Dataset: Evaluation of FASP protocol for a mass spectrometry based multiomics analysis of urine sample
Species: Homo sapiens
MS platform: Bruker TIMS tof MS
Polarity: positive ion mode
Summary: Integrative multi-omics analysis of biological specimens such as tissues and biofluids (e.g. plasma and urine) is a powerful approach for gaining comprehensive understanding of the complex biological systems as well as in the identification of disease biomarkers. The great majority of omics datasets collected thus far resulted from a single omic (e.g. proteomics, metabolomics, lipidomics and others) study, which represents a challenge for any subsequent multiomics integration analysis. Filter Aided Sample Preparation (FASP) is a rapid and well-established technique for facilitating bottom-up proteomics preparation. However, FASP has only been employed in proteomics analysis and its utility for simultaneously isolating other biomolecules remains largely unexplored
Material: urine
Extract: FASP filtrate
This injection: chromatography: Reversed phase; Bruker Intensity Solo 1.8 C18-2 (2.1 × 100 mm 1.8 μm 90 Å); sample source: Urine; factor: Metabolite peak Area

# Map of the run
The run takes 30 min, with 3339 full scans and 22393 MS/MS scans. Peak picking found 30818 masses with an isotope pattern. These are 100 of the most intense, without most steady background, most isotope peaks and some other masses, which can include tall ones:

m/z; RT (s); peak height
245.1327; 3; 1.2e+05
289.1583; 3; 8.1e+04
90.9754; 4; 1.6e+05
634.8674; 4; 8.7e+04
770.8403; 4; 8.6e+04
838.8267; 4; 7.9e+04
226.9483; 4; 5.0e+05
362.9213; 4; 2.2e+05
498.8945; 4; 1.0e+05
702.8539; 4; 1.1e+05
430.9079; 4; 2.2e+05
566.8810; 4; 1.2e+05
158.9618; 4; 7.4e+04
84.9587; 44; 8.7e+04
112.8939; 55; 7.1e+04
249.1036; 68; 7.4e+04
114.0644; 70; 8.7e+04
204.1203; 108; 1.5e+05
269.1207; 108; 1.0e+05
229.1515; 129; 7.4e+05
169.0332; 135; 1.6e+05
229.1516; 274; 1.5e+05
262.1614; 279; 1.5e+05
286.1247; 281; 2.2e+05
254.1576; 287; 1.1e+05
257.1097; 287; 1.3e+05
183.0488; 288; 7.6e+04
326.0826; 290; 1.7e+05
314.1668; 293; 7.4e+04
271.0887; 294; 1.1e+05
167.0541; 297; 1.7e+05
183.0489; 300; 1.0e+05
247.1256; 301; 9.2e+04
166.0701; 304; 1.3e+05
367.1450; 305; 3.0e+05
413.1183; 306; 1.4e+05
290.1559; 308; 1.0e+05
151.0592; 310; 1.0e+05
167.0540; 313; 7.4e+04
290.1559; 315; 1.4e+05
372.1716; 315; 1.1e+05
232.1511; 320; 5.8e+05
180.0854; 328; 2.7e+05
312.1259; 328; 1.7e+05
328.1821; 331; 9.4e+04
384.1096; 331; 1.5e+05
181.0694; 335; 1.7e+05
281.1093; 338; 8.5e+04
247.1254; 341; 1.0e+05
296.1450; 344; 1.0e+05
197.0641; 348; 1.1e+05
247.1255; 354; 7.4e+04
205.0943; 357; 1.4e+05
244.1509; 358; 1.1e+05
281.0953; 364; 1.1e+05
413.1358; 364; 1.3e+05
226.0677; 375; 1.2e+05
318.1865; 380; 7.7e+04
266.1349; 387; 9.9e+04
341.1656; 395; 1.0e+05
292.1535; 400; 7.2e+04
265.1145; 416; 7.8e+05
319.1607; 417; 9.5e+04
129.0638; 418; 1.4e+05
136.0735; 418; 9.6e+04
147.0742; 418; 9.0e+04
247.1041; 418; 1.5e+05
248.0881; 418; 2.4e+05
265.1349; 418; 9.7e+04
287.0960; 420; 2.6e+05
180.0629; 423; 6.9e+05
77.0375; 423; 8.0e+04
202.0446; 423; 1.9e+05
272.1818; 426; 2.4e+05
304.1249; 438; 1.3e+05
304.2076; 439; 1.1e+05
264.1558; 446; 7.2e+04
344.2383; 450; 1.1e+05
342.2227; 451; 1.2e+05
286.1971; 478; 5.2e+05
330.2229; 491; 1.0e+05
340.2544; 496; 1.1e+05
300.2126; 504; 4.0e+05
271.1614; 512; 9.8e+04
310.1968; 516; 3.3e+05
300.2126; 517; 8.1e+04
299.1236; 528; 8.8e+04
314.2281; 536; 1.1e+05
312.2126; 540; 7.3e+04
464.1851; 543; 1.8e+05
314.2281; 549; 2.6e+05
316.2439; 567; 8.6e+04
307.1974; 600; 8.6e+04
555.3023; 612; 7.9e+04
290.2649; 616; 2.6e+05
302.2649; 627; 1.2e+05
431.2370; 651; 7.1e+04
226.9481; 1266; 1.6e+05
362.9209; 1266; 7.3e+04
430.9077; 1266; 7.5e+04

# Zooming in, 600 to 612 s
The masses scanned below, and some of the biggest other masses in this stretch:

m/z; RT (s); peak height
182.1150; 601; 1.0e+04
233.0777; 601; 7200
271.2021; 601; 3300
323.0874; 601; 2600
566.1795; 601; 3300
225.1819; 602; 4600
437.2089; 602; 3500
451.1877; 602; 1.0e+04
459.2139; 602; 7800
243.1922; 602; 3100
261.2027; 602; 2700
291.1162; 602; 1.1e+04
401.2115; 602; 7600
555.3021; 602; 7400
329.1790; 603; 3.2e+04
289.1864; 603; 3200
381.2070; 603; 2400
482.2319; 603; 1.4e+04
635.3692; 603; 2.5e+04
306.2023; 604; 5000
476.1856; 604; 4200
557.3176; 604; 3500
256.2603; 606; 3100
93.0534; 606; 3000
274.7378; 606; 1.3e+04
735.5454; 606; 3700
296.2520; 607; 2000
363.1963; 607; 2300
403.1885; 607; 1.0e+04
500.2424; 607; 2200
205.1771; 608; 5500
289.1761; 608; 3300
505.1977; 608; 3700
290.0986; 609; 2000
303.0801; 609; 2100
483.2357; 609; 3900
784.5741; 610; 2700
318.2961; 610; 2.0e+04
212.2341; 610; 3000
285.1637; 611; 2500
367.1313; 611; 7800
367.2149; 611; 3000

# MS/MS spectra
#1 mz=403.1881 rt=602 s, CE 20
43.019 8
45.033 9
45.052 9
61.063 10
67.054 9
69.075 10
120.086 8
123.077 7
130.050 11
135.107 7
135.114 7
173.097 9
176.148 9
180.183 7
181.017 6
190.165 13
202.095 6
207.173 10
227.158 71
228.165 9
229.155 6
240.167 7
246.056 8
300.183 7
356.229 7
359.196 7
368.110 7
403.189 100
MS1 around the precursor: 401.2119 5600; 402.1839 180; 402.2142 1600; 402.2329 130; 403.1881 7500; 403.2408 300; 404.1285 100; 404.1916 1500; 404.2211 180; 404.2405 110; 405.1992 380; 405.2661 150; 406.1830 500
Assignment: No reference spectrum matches. No confident formula. Losses from the precursor: C6H8O6 to 227.158. Fragments with one fitting formula: 61.063 C3H9O+, 45.033 C2H5O+, 43.019 C2H3O+.

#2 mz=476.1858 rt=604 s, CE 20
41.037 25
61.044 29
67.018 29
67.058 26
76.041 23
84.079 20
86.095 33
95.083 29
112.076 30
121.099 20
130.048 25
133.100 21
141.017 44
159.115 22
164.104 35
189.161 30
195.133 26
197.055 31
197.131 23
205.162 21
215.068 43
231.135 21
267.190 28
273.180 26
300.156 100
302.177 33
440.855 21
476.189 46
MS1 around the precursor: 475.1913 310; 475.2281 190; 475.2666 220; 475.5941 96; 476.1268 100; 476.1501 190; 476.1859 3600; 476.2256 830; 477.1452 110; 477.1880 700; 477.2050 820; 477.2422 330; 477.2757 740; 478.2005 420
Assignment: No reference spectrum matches. Ranked ion formulas (unconfirmed): C22H31NNaO9+ 0.10. Losses from the precursor: C6H8O6 to 300.156. Fragments with one fitting formula: 86.095 C5H12N+, 84.079 C5H10N+, 41.037 C3H5+. Possible markers: 86.095 (leucine or isoleucine immonium), 84.079 (lysine or pipecolate immonium).

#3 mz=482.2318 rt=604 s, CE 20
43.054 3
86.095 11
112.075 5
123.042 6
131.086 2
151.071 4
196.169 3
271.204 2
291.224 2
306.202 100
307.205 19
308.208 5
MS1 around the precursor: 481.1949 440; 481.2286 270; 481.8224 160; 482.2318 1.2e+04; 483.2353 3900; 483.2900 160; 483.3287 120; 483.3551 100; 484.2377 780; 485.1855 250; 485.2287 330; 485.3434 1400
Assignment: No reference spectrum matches. Ranked ion formulas (unconfirmed): C19H36N3O11+ 0.12. Losses from the precursor: C6H8O6 to 306.202. Fragments with one fitting formula: 86.095 C5H12N+.

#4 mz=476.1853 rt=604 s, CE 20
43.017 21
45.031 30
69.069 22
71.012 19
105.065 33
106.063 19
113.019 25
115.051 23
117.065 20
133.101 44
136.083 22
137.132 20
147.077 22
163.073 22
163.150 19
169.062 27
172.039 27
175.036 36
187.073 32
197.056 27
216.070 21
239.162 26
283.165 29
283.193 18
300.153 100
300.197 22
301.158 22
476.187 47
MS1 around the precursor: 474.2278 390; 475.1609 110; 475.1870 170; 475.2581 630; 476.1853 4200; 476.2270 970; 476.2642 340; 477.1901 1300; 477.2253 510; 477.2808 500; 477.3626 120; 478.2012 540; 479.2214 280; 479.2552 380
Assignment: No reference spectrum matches. No confident formula. Losses from the precursor: C6H8O6 to 300.153. Fragments with one fitting formula: 71.012 C3H3O2+, 69.069 C5H9+, 45.031 C2H5O+, 43.017 C2H3O+.

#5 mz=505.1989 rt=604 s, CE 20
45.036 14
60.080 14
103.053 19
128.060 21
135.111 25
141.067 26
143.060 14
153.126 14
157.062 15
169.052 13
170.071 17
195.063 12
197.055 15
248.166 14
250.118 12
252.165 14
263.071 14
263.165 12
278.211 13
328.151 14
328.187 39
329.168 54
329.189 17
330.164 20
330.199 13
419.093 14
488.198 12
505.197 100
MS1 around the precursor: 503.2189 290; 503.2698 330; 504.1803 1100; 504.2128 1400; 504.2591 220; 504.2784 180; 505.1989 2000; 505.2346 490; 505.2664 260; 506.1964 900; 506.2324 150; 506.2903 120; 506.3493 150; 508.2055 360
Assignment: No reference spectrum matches. Ranked ion formulas (unconfirmed): C21H33N2O12+ 0.09. Losses from the precursor: C6H8O6 to 329.168. Fragments with one fitting formula: 60.080 C3H10N+.

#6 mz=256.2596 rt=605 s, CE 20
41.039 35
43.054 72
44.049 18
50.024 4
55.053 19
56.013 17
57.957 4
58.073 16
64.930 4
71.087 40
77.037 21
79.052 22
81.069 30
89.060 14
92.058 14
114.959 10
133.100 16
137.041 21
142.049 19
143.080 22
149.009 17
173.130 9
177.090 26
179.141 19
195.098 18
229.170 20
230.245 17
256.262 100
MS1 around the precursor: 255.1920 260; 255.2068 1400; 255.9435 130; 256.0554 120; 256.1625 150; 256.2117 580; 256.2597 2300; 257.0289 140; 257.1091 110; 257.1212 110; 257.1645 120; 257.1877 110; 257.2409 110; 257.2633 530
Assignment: Ion formula C16H34NO+; adduct and structure open. This scan alone may not settle the call.

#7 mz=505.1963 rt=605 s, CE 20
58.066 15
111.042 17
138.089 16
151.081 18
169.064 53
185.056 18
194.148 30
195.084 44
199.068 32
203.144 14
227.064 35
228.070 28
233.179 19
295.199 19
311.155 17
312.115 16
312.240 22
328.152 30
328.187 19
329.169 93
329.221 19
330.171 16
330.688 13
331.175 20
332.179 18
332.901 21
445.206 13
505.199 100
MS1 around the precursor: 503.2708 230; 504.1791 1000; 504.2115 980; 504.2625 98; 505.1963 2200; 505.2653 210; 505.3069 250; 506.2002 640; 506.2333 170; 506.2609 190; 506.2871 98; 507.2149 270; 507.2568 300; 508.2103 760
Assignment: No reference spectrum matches. No confident formula. Losses from the precursor: C6H8O6 to 329.169. Fragments with one fitting formula: 58.066 C3H8N+.

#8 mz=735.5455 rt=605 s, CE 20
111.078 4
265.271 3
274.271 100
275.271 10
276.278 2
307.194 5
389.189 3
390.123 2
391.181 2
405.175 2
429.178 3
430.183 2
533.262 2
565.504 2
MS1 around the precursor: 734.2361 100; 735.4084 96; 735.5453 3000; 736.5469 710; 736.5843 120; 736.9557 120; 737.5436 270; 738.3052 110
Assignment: Best ion formula, uncertain: C42H75N2O8+. Another ion of the same compound would help confirm this. Confidence 0.67.
Annotated peaks: 274.271 C16H36NO2+

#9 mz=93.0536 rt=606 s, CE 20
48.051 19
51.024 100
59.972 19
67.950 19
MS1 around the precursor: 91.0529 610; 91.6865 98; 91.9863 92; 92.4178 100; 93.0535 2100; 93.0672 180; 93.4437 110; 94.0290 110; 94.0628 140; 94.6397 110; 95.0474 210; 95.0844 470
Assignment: Best ion formula, uncertain: C3H9O3+. Much of the strong signal is not assigned to this ion.

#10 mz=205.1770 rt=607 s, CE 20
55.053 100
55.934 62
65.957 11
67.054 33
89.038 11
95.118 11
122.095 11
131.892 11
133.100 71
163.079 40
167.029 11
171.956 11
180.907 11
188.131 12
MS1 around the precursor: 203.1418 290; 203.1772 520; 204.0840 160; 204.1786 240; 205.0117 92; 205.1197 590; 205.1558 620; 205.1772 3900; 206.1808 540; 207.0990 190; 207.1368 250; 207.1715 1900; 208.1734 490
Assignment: Best ion formula, uncertain: C11H25O3+. This scan alone may not settle the call. Much of the strong signal is not assigned to this ion.

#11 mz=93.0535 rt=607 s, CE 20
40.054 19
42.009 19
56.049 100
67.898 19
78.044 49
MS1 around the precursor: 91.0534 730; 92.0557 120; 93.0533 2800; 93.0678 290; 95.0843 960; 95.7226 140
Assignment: Best ion formula, uncertain: C3H9O3+. Much of the strong signal is not assigned to this ion.

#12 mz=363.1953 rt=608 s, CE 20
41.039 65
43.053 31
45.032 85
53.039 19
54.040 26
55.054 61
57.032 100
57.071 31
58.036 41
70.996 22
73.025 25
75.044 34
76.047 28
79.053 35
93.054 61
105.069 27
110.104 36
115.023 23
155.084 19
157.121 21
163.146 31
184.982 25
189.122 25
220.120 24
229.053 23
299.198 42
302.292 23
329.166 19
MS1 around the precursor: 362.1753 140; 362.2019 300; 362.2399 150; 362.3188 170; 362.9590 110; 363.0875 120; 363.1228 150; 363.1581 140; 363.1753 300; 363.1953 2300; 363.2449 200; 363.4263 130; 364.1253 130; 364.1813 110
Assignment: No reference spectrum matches. No confident formula. Fragments with one fitting formula: 93.054 C3H9O3+, 75.044 C3H7O2+, 57.071 C4H9+, 57.032 C3H5O+, 55.054 C4H7+, 45.032 C2H5O+, 43.053 C3H7+, 41.039 C3H5+.

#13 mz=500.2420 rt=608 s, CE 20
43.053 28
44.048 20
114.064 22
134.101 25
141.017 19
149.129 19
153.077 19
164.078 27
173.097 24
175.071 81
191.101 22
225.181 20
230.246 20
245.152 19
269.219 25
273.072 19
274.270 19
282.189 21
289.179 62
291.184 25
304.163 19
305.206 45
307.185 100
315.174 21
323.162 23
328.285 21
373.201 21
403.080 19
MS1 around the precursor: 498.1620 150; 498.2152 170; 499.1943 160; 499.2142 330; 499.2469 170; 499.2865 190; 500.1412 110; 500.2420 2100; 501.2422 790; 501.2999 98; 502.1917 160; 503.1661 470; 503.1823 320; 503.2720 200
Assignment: Best ion formula, uncertain: C24H38NO10+. This scan alone may not settle the call. Confidence 0.70.
Annotated peaks: 43.053 C3H7+; 141.017 C6H5O4+; 173.097 C12H13O+; 230.246 C14H32NO+; 245.152 C16H21O2+; 273.072 C15H13O5+; 282.189 C12H28NO6+; 289.179 C18H25O3+; 305.206 C19H29O3+; 323.162 C21H23O3+

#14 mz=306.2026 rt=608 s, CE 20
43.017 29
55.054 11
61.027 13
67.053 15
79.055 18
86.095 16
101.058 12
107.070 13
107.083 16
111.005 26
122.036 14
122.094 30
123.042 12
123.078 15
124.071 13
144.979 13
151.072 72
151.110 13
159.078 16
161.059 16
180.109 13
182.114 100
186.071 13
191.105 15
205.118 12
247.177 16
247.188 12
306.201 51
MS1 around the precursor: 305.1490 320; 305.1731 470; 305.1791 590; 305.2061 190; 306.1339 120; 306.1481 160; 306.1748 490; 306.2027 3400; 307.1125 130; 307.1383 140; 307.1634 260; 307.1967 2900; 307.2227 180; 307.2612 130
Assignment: Best ion formula, uncertain: C18H28NO3+. This scan alone may not settle the call. Confidence 0.75.
Annotated peaks: 43.017 C2H3O+; 55.054 C4H7+; 61.027 C2H5O2+; 67.053 C5H7+; 79.055 C6H7+; 86.095 C5H12N+; 101.058 C5H9O2+; 107.070 C4H11O3+; 111.005 C5H3O3+; 122.094 C8H12N+; 123.042 C7H7O2+; 123.078 C8H11O+; 151.110 C10H15O+; 159.078 C11H11O+; 161.059 C10H9O2+; 191.105 C12H15O2+

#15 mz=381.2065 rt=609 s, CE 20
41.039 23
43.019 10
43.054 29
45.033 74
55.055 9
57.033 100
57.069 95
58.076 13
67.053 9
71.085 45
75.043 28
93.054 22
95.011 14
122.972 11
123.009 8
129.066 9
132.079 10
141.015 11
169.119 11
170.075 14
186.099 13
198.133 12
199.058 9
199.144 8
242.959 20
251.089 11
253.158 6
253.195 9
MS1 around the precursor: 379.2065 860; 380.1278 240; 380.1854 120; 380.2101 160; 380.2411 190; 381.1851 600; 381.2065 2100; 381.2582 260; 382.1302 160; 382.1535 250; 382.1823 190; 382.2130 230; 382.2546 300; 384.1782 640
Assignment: [M+H]+ of C21H30O6; best candidate, uncertain: CCCCCCCCCC(=CC1=C(C)C(=O)C(OC)=C(OC)C1=O)C(=O)O. What was isolated is the M+2 isotope of that ion. Confidence 0.56.

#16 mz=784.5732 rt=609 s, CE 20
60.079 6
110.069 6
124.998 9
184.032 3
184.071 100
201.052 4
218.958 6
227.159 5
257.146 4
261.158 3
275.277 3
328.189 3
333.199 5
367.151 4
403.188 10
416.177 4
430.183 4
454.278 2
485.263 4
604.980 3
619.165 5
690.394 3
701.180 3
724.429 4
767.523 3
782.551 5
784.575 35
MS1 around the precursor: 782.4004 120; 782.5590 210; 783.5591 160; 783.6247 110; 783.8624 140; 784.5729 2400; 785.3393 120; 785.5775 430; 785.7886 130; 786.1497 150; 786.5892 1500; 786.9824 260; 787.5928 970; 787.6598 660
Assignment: Best ion formula, uncertain: C44H83NO8P+. Confidence 0.58.
Annotated peaks: 60.079 C3H10N+; 124.998 C2H6O4P+; 184.071 C5H15NO4P+; 784.575 C44H83NO8P+ precursor

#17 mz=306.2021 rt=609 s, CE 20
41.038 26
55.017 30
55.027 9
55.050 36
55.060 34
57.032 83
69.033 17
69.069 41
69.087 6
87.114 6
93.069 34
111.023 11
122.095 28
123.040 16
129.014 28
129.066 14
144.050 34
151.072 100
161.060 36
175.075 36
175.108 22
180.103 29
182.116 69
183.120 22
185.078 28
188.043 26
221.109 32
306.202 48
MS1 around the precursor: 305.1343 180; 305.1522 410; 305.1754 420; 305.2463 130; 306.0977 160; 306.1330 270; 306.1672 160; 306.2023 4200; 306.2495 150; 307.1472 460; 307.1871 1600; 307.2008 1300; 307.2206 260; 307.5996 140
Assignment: Best ion formula, uncertain: C18H28NO3+. This scan alone may not settle the call. Confidence 0.75.
Annotated peaks: 41.038 C3H5+; 55.017 C3H3O+; 57.032 C3H5O+; 69.033 C4H5O+; 69.069 C5H9+; 93.069 C7H9+; 122.095 C8H12N+; 161.060 C10H9O2+; 175.075 C11H11O2+; 180.103 C10H14NO2+; 182.116 C10H16NO2+; 306.202 C18H28NO3+ precursor

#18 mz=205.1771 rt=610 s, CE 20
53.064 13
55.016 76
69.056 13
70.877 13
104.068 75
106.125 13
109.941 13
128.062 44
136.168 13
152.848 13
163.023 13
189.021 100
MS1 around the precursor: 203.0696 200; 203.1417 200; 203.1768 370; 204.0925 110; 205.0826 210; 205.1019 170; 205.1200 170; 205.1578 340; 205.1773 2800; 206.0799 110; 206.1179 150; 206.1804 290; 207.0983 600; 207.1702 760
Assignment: Best ion formula, uncertain: C11H25O3+. This scan alone may not settle the call. Much of the strong signal is not assigned to this ion.

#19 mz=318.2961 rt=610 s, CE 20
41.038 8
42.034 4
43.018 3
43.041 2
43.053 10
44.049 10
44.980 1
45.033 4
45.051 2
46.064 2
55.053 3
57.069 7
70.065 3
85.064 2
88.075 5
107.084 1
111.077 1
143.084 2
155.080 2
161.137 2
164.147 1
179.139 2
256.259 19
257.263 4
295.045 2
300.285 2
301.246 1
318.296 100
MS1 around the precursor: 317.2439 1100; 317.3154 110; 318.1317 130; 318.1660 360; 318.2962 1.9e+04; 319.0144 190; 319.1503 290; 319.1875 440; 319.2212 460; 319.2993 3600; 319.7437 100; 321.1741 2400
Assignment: Ion formula C18H40NO3+; adduct and structure open. This scan alone may not settle the call. Confidence 0.93.
Annotated peaks: 41.038 C3H5+; 42.034 C2H4N+; 43.018 C2H3O+; 43.053 C3H7+; 44.049 C2H6N+; 45.033 C2H5O+; 46.064 C2H8N+; 55.053 C4H7+; 57.069 C4H9+; 70.065 C4H8N+; 85.064 C5H9O+; 88.075 C4H10NO+; 107.084 C8H11+; 256.259 C16H34NO+ loss of C2H6O2; 300.285 C18H38NO2+ loss of H2O; 318.296 C18H40NO3+ precursor

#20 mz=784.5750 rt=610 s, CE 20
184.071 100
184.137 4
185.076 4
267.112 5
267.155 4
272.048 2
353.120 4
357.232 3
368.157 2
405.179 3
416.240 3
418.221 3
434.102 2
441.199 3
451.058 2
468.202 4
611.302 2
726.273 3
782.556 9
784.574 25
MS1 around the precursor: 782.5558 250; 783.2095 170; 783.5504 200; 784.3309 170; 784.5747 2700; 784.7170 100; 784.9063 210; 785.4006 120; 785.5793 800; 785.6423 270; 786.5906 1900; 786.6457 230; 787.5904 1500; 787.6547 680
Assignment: Probably PC 36:3, C44H82NO8P, as [M+H]+. Confidence 0.75.
Annotated peaks: 184.071 C5H15NO4P+; 267.112 C14H20O3P+; 784.574 C44H83NO8P+ precursor

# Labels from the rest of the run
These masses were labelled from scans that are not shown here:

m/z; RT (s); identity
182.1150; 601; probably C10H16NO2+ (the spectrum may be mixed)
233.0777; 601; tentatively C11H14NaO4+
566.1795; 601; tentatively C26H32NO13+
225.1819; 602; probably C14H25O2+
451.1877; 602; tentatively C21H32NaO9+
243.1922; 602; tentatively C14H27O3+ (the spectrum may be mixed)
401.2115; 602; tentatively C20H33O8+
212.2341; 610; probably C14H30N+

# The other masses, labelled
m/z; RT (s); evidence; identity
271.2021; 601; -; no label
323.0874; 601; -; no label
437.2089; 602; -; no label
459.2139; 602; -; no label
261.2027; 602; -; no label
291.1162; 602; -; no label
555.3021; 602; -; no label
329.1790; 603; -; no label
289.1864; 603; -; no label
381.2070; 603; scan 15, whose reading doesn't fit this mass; no label
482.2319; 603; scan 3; no label
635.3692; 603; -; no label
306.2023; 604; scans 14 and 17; tentatively C18H28NO3+
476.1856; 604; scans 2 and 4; no label
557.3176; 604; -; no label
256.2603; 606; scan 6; probably C16H34NO+
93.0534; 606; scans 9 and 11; tentatively C3H9O3+ (the spectrum may be mixed)
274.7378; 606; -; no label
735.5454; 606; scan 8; tentatively C42H75N2O8+
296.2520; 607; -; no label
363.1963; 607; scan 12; no label
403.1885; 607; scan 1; no label
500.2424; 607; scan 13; tentatively C24H38NO10+
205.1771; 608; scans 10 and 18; tentatively C11H25O3+ (the spectrum may be mixed)
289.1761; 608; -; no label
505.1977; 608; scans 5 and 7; no label
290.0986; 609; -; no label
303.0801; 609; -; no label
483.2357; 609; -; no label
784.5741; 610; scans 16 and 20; likely PC 36:3, C44H82NO8P [M+H]+
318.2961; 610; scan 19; probably C18H40NO3+
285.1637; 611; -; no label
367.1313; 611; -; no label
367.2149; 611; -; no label